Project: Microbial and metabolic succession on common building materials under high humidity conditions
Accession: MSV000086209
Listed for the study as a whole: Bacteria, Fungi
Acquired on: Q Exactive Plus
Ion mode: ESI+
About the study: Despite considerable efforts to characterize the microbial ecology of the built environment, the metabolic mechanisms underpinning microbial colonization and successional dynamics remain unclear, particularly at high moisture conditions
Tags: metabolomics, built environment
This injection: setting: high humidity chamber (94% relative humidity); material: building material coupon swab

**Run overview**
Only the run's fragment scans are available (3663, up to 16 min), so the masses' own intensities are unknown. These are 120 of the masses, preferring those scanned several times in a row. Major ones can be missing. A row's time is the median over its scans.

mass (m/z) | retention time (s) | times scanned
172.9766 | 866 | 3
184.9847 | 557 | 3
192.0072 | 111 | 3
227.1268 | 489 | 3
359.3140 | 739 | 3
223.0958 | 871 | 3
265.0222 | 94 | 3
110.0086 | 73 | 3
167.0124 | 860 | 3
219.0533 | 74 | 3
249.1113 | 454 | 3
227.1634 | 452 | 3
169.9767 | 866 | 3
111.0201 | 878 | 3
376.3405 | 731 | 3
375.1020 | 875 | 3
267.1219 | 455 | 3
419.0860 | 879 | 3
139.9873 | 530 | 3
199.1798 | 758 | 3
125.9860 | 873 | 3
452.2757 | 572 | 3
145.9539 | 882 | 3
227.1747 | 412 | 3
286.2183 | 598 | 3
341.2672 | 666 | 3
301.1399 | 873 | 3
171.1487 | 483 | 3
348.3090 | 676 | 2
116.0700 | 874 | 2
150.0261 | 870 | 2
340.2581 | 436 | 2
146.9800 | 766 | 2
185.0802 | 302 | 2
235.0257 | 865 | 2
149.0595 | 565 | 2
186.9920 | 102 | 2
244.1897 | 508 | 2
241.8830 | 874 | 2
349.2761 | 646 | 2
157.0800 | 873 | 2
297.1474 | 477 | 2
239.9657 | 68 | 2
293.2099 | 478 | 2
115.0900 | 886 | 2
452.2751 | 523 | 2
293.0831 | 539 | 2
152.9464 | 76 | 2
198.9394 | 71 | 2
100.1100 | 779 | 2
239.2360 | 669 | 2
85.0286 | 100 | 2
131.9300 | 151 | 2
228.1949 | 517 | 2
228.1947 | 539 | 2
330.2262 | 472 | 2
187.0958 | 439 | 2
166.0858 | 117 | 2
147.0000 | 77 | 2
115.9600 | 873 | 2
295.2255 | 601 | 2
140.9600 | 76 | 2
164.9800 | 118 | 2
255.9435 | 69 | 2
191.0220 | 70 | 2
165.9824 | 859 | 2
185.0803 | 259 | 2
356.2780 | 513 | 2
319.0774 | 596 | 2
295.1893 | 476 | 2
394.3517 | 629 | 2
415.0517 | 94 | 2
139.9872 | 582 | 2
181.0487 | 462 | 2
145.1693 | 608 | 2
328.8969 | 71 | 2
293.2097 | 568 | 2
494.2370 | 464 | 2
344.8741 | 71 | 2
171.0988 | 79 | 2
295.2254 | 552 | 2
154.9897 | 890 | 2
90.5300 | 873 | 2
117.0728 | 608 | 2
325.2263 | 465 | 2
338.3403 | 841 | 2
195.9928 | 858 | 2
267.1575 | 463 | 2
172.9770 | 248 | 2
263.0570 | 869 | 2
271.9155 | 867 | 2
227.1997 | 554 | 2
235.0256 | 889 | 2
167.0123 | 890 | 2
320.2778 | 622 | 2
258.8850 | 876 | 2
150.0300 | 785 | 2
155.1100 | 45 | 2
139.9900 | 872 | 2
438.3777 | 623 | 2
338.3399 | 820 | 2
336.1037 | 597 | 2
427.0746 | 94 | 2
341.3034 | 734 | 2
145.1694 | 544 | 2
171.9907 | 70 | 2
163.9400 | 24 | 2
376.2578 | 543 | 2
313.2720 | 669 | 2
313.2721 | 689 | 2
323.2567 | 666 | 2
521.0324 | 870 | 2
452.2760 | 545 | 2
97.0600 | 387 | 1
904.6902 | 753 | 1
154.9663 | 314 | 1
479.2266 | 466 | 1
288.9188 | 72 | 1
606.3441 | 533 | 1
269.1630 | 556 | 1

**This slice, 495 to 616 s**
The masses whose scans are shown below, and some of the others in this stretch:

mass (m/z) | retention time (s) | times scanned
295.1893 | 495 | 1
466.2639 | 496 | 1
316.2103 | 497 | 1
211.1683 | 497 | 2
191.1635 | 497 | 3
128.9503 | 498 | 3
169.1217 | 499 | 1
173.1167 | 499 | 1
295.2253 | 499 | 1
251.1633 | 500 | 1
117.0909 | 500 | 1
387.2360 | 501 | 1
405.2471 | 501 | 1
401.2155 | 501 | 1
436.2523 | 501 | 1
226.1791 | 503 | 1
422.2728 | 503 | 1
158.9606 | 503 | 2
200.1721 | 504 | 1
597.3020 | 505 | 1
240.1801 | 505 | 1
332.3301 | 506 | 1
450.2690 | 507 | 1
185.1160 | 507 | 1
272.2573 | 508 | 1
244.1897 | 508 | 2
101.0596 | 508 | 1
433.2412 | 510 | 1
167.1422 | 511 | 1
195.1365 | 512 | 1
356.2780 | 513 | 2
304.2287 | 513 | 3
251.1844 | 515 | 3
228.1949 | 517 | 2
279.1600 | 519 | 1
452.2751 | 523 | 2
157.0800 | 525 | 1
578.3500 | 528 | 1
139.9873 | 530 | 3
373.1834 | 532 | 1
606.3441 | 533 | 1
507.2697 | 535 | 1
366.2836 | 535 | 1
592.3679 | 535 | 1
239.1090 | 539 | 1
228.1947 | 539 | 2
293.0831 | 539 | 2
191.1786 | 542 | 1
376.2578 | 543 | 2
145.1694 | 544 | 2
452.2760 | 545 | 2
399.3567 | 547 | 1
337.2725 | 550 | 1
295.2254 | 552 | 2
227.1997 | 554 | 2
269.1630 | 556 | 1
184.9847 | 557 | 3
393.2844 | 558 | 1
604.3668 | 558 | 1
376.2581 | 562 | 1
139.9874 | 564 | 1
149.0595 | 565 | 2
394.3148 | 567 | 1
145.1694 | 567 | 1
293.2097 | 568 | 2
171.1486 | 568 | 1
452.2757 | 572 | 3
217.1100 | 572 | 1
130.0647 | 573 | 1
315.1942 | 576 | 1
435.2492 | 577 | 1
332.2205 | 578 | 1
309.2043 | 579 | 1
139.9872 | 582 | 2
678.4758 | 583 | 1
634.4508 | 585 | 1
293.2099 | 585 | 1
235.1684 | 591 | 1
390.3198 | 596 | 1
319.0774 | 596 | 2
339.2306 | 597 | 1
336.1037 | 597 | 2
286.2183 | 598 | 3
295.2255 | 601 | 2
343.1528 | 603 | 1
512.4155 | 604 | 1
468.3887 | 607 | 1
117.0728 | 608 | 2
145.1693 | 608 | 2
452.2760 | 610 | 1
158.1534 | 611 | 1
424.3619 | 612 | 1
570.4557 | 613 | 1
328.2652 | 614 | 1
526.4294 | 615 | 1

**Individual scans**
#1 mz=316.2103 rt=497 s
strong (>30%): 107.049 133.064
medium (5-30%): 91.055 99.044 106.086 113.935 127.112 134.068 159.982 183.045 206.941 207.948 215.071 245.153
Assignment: Peaks explained: 133.064 C9H9O+, 107.049 C7H7O+, 91.055 C7H7+. Tentative composition C16H30NO5+.

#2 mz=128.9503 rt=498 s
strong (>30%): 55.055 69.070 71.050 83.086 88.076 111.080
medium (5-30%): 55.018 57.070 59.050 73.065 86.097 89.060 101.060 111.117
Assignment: No formula scored well. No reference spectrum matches.

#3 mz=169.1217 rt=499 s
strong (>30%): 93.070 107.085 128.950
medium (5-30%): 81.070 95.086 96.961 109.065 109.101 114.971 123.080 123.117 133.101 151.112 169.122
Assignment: Precursor loses H2O to 151.112, 2 H2O to 133.101, CH2O2 to 123.117, C2H4O2 to 109.101. Likely formula C10H16O2 ([M+H]+, ion C10H17O2+).

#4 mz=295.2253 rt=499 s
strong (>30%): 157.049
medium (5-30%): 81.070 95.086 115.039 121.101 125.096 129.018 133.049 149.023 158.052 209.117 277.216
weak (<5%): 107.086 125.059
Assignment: Precursor loses H2O to 277.216. The ion is C18H31O3+. A better scan would help confirm this. Some main peaks are unassigned, so the spectrum may be mixed.

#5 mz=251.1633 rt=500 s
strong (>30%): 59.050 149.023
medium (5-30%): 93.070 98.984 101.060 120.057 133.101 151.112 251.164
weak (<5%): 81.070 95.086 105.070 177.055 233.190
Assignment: Fragment formulas: 133.101 C10H13+, 101.060 C5H9O2+, 59.050 C3H7O+. Likely formula C15H22O3 ([M+H]+, ion C15H23O3+). Some main peaks are unassigned, so the spectrum may be mixed.

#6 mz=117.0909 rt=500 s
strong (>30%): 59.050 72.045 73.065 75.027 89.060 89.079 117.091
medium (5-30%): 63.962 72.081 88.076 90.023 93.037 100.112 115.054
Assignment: Precursor loses C2H4 to 89.060. Assigned ions: 89.060 C4H9O2+, 73.065 C4H9O+, 59.050 C3H7O+. Tentative composition C6H13O2+.

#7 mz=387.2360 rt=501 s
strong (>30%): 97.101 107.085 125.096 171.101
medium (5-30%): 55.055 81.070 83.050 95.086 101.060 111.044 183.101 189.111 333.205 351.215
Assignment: Assigned product ions: 171.101 C9H15O3+, 125.096 C8H13O+, 97.101 C7H13+. The ion is C20H35O7+.

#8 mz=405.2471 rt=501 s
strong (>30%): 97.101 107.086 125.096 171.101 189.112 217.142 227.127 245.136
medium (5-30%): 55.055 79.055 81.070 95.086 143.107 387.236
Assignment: Precursor loses H2O to 387.236. Tentative composition C20H37O8+.

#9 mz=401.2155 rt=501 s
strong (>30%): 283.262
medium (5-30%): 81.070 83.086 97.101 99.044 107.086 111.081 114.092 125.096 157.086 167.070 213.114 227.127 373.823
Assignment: The ion is C20H33O8+. A better scan would help confirm this. Some main peaks are unassigned, so the spectrum may be mixed.

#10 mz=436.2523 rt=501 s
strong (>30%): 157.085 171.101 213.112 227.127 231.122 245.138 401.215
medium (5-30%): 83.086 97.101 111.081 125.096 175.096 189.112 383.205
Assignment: Precursor loses H2O + NH3 to 401.215. Peaks explained: 245.138 C12H21O5+, 227.127 C12H19O4+, 213.112 C11H17O4+. Tentative composition C20H38NO9+.

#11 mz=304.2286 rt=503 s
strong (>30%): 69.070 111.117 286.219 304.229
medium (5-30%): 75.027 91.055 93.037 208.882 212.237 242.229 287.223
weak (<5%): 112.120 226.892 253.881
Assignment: Precursor loses H2O to 286.219. Small ions: 111.117 C8H15+, 91.055 C7H7+, 69.070 C5H9+. Formula candidates: C16H34NO2S+, score 0.46. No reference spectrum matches.

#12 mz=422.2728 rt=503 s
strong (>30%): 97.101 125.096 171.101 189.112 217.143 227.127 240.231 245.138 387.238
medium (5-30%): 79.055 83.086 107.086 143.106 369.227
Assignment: Fragment formulas: 245.138 C12H21O5+, 227.127 C12H19O4+, 171.101 C9H15O3+, 125.096 C8H13O+. The ion is C20H40NO8+. Likely class: Fatty Acyls.

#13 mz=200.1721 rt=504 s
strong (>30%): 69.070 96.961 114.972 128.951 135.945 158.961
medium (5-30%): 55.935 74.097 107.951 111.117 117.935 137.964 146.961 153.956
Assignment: Tentative composition C12H23O2+. The selected precursor is its M+1 isotope peak.

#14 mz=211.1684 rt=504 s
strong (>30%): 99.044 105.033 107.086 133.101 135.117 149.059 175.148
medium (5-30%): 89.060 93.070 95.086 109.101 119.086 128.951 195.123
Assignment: Fragment formulas: 175.148 C13H19+, 135.117 C10H15+, 133.101 C10H13+, 107.086 C8H11+, 99.044 C5H7O2+, 93.070 C7H9+. Likely formula C13H22O2 ([M+H]+, ion C13H23O2+).

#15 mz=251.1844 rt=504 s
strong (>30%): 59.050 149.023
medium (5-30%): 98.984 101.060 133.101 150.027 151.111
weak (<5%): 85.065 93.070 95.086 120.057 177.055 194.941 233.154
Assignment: Small ions: 133.101 C10H13+, 59.050 C3H7O+. No formula scored well. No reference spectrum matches.

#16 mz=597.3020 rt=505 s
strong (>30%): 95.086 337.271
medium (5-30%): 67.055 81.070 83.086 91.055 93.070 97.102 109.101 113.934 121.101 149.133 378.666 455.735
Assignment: Fragment formulas: 337.271 C21H37O3+, 95.086 C7H11+. Likely the lipid LPI 18:2 (C27H49O12P, [M+H]+).

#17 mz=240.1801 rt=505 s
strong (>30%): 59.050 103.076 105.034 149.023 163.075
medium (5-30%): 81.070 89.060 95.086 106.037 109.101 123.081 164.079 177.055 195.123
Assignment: Precursor loses C2H7N to 195.123. Likely Tetraglyme, COCCOCCOCCOCCOC (C10H22O5, [M+NH4]+). Likely class: Organooxygen compounds.
Ranked candidates for C10H22O5 [M+NH4]+:
  Tetraglyme, COCCOCCOCCOCCOC 0.77
  not listed 0.23

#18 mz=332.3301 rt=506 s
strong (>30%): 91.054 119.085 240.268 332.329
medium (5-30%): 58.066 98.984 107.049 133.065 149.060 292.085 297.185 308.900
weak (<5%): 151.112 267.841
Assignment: Tentatively Benzyl-dimethyl-tetradecylammonium, CCCCCCCCCCCCCC[N+](C)(C)Cc1ccccc1 or a related isomer (C23H42N, [M]+).
Ranked candidates:
  Benzyl-dimethyl-tetradecylammonium, CCCCCCCCCCCCCC[N+](C)(C)Cc1ccccc1 as [M]+ 0.43
  Piptamine(antibiotic), CCCCCCCCCCCCCCCN(C)Cc1ccccc1 as [M+H]+ 0.04
  not listed 0.53

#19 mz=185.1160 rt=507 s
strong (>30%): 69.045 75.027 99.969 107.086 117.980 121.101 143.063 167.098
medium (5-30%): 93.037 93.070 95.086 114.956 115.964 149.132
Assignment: Precursor loses CH2O2 + H2O to 121.101. Likely formula C10H16O3 ([M+H]+, ion C10H17O3+). Some main peaks are unassigned, so the spectrum may be mixed.

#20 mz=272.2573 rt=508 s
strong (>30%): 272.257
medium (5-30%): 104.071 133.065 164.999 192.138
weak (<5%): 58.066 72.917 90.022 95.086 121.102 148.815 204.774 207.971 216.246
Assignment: Peaks explained: 104.071 C4H10NO2+, 95.086 C7H11+. Tentatively 2-(Dodecyldimethylammonio)acetate, CCCCCCCCCCCC[N+](C)(C)CC(=O)[O-] or a related isomer (C16H33NO2, [M+H]+).

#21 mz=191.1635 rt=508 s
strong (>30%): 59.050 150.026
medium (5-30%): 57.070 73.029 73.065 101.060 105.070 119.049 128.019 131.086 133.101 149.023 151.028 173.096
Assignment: Tentative composition C10H23O3+.
Ranked candidates for C10H22O3 [M+H]+:
  1-(1-butoxypropan-2-yloxy)propan-2-ol, CCCCOCC(C)OCC(C)O 0.27
  not listed 0.73

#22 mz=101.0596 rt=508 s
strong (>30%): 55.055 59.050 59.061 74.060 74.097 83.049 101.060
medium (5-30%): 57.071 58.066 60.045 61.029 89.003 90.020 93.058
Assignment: Precursor loses H2O to 83.049, C2H2O to 59.050, CO2 to 57.071, CH2O2 to 55.055. Fragment formulas: 83.049 C5H7O+, 59.050 C3H7O+, 57.071 C4H9+, 55.055 C4H7+. [M+H]+ of C5H8O2; probably 5-valerolactone, O=C1CCCCO1 or a near isomer.

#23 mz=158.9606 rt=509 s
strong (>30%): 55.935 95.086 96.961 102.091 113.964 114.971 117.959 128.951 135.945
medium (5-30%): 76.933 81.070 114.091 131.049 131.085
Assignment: Likely iron adduct ion: FeC3H5NO3+.

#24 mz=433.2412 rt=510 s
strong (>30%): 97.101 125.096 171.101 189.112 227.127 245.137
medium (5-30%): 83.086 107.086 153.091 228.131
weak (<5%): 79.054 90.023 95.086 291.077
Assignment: Tentative composition C21H37O9+.

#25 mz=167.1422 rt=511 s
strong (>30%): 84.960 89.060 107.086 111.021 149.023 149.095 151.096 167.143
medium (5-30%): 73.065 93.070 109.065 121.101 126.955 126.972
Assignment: Precursor loses C2H6O to 121.101. Tentative composition C11H19O+. This ion alone may not settle the call. Some main peaks are unassigned, so the spectrum may be mixed.

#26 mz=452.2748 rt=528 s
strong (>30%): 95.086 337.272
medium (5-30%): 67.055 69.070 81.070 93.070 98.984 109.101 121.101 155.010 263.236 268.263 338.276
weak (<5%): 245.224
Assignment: The ion is C21H43NO7P+.

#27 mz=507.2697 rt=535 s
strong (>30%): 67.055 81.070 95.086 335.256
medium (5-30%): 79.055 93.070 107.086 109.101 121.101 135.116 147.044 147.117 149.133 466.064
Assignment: Fragments: 95.086 C7H11+, 67.055 C5H7+. The ion is C24H44O9P+. Likely class: Glycerophospholipids.

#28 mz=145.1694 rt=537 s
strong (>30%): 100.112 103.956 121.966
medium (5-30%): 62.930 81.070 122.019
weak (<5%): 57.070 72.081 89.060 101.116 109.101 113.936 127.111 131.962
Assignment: Likely formula C8H20N2 ([M+H]+, ion C8H21N2+).
Ranked candidates for C8H20N2 [M+H]+:
  N,N'-diethylbutane-1,4-diamine, CCNCCCCNCC 0.19
  not listed 0.81

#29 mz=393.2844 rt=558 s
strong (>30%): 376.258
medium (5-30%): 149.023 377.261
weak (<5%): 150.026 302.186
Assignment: Tentative composition C21H37N4O3+.
Ranked candidates for C21H33N3O3 [M+NH4]+:
  CC(C)(C)C(=O)Nc1cc(NC(=O)C(C)(C)C)cc(NC(=O)C(C)(C)C)c1 0.25
  not listed 0.75

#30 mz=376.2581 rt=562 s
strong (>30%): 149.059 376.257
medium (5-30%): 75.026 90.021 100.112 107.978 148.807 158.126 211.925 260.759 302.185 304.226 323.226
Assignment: [M+H]+ of C21H33N3O3; best candidate, uncertain: CC(C)(C)C(=O)Nc1cc(NC(=O)C(C)(C)C)cc(NC(=O)C(C)(C)C)c1. A better scan would help confirm this.
Ranked candidates for C21H33N3O3 [M+H]+:
  CC(C)(C)C(=O)Nc1cc(NC(=O)C(C)(C)C)cc(NC(=O)C(C)(C)C)c1 0.59
  not listed 0.41

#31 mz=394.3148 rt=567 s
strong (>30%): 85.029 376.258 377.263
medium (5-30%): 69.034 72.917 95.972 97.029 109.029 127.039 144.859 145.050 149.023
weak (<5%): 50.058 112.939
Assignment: Likely formula C20H40O6 ([M+NH4]+, ion C20H44NO6+).
Ranked candidates for C20H40O6 [M+NH4]+:
  2-(hydroxymethyl)-6-tetradecoxyoxane-3,4,5-triol, CCCCCCCCCCCCCCOC1OC(CO)C(O)C(O)C1O 0.44
  6-(hydroxymethyl)-3-tetradecoxyoxane-2,4,5-triol, CCCCCCCCCCCCCCOC1C(O)OC(CO)C(O)C1O 0.09
  2-[(1R)-1,2-dihydroxyethyl]-5-tetradecoxyoxolane-3,4-diol, CCCCCCCCCCCCCCOC1OC(C(O)CO)C(O)C1O 0.06
  6-(hydroxymethyl)-4-tetradecoxyoxane-2,3,5-triol, CCCCCCCCCCCCCCOC1C(O)C(O)OC(CO)C1O 0.06
  2-(hydroxymethyl)-2-tetradecoxyoxane-3,4,5-triol, CCCCCCCCCCCCCCOC1(CO)OCC(O)C(O)C1O 0.05
  not listed 0.30

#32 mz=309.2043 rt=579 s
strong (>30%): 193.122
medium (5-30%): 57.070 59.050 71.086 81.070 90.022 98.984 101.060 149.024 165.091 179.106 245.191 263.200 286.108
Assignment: Tentative composition C18H29O4+.

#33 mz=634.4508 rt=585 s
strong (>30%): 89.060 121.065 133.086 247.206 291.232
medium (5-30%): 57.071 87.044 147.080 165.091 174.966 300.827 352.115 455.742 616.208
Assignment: The ion is C33H64NO10+. Likely class: Phenol ethers.

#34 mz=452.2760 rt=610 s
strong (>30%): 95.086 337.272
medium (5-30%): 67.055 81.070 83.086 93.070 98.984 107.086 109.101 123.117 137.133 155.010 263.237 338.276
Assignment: The ion is C21H43NO7P+.

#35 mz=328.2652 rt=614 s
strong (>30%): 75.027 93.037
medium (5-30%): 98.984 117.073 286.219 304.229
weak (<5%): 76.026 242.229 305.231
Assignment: Peaks explained: 286.219 C16H32NOS+, 117.073 C6H13S+, 93.037 C3H9OS+, 75.027 C3H7S+. Ion C19H38NOS+; neutral C19H37NOS, RDBE 2; structure open.

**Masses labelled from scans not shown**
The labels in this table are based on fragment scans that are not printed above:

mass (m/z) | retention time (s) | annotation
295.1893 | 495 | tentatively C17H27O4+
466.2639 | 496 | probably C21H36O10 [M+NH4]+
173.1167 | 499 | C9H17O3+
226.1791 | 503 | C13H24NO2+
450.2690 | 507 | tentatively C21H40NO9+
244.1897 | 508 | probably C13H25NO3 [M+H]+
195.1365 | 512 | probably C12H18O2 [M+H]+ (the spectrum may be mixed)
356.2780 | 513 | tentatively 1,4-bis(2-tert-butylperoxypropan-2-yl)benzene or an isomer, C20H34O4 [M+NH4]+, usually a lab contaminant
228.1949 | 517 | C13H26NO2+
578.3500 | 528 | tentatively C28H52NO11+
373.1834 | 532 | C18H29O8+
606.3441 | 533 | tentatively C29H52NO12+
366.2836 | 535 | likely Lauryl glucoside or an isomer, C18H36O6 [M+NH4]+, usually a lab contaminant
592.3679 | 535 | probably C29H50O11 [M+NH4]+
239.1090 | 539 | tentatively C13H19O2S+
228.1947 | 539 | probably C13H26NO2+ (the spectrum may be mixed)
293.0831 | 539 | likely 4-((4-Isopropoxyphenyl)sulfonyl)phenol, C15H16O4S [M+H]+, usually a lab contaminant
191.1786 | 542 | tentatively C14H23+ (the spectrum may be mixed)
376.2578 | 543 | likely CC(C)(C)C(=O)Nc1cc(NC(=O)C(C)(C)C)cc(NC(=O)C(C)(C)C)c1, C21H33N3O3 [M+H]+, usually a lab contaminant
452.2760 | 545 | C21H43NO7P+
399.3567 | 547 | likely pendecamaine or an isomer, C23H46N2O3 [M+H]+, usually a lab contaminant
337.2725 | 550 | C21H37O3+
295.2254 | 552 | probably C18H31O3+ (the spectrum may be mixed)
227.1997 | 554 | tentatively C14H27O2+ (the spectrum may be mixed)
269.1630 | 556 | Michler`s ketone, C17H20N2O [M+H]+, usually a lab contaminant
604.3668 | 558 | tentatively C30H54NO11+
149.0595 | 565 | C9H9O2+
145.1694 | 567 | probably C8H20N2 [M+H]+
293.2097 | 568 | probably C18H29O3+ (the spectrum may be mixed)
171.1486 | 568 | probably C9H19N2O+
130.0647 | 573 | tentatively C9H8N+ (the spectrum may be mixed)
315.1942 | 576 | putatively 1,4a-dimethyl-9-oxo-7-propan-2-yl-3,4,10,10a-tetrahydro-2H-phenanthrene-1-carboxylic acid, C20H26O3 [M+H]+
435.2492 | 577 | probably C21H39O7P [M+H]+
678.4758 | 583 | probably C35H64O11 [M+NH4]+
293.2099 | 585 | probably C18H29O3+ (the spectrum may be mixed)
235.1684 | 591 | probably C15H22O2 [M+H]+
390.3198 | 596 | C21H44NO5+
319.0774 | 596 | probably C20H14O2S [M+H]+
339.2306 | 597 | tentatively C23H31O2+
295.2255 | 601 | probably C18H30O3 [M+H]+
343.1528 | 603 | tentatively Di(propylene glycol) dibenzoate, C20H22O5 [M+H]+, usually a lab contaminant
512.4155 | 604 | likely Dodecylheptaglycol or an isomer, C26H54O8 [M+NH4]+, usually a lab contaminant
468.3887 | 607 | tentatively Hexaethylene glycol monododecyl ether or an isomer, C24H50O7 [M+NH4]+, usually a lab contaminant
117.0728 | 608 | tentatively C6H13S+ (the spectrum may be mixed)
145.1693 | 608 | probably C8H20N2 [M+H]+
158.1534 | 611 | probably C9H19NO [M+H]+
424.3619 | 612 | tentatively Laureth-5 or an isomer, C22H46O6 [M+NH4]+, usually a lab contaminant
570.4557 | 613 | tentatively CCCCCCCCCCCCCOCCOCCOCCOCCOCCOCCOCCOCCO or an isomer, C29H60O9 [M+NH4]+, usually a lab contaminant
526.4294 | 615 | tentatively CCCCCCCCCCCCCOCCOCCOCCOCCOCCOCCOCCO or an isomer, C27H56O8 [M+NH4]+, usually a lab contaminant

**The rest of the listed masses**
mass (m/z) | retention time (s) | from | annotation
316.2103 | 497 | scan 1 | tentatively C16H30NO5+
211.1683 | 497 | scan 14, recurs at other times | probably C13H22O2 [M+H]+ (perhaps background, or a peak's tail)
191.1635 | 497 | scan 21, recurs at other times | tentatively C10H23O3+ (perhaps background, or a peak's tail)
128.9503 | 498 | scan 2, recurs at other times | no label (perhaps background, or a peak's tail)
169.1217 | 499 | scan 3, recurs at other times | probably C10H16O2 [M+H]+ (perhaps background, or a peak's tail)
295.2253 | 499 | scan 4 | probably C18H31O3+ (the spectrum may be mixed)
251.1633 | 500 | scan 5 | probably C15H22O3 [M+H]+ (the spectrum may be mixed)
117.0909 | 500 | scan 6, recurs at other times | tentatively C6H13O2+ (perhaps background, or a peak's tail)
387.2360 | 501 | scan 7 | C20H35O7+
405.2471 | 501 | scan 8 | tentatively C20H37O8+
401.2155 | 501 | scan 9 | probably C20H33O8+ (the spectrum may be mixed)
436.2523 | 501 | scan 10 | tentatively C20H38NO9+
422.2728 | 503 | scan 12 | C20H40NO8+
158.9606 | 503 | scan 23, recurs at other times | probably an iron adduct ion (perhaps background, or a peak's tail)
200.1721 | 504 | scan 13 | perhaps an isotope peak of C12H23O2+
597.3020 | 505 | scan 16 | likely LPI 18:2, C27H49O12P [M+H]+
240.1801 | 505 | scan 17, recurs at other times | likely Tetraglyme, C10H22O5 [M+NH4]+, usually a lab contaminant (perhaps background, or a peak's tail)
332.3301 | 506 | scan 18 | tentatively Benzyl-dimethyl-tetradecylammonium or an isomer, C23H42N [M]+, usually a lab contaminant
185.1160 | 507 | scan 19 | probably C10H16O3 [M+H]+ (the spectrum may be mixed)
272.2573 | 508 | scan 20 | tentatively 2-(Dodecyldimethylammonio)acetate or an isomer, C16H33NO2 [M+H]+, usually a lab contaminant
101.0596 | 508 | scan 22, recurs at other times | likely 5-valerolactone or an isomer, C5H8O2 [M+H]+ (perhaps background, or a peak's tail)
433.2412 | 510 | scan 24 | tentatively C21H37O9+
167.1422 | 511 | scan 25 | tentatively C11H19O+ (the spectrum may be mixed)
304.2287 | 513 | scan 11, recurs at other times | no label (perhaps background, or a peak's tail)
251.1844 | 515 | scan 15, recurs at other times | no label (perhaps background, or a peak's tail)
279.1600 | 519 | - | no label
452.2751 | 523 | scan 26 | C21H43NO7P+
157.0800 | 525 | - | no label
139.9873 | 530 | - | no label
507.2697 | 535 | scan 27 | C24H44O9P+
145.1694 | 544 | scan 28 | probably C8H20N2 [M+H]+
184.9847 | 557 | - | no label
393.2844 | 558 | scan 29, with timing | probably [M+NH4]+ of the molecule that gives 376.2581 (C21H33N3O3), usually a lab contaminant
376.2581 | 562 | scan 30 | tentatively CC(C)(C)C(=O)Nc1cc(NC(=O)C(C)(C)C)cc(NC(=O)C(C)(C)C)c1, C21H33N3O3 [M+H]+, usually a lab contaminant
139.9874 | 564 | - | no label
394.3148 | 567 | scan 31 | probably C20H40O6 [M+NH4]+
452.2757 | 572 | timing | probably [M+NH4]+ of the molecule that gives 435.2492 (C21H39O7P)
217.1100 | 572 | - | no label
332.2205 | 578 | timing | probably [M+NH4]+ of the molecule that gives 315.1942 (C20H26O3)
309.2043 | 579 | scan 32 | tentatively C18H29O4+
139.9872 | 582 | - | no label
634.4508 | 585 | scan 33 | C33H64NO10+
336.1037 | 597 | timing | probably [M+NH4]+ of the molecule that gives 319.0774 (C20H14O2S)
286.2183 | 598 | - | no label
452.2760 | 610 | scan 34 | C21H43NO7P+
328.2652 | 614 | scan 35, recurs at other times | C19H38NOS+ (perhaps background, or a peak's tail)

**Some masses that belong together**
- At 562 s, 2 masses probably come from one molecule, tentatively CC(C)(C)C(=O)Nc1cc(NC(=O)C(C)(C)C)cc(NC(=O)C(C)(C)C)c1 (C21H33N3O3), usually a lab contaminant: 376.2581 [M+H]+ and 393.2844 [M+NH4]+.
- At 576 s, 2 masses probably come from one molecule, putatively 1,4a-dimethyl-9-oxo-7-propan-2-yl-3,4,10,10a-tetrahydro-2H-phenanthrene-1-carboxylic acid (C20H26O3): 315.1942 [M+H]+ and 332.2205 [M+NH4]+.
- At 577 s, 2 masses probably come from one molecule, C21H39O7P: 435.2492 [M+H]+ and 452.2757 [M+NH4]+.
- At 596 s, 2 masses probably come from one molecule, C20H14O2S: 319.0774 [M+H]+ and 336.1037 [M+NH4]+.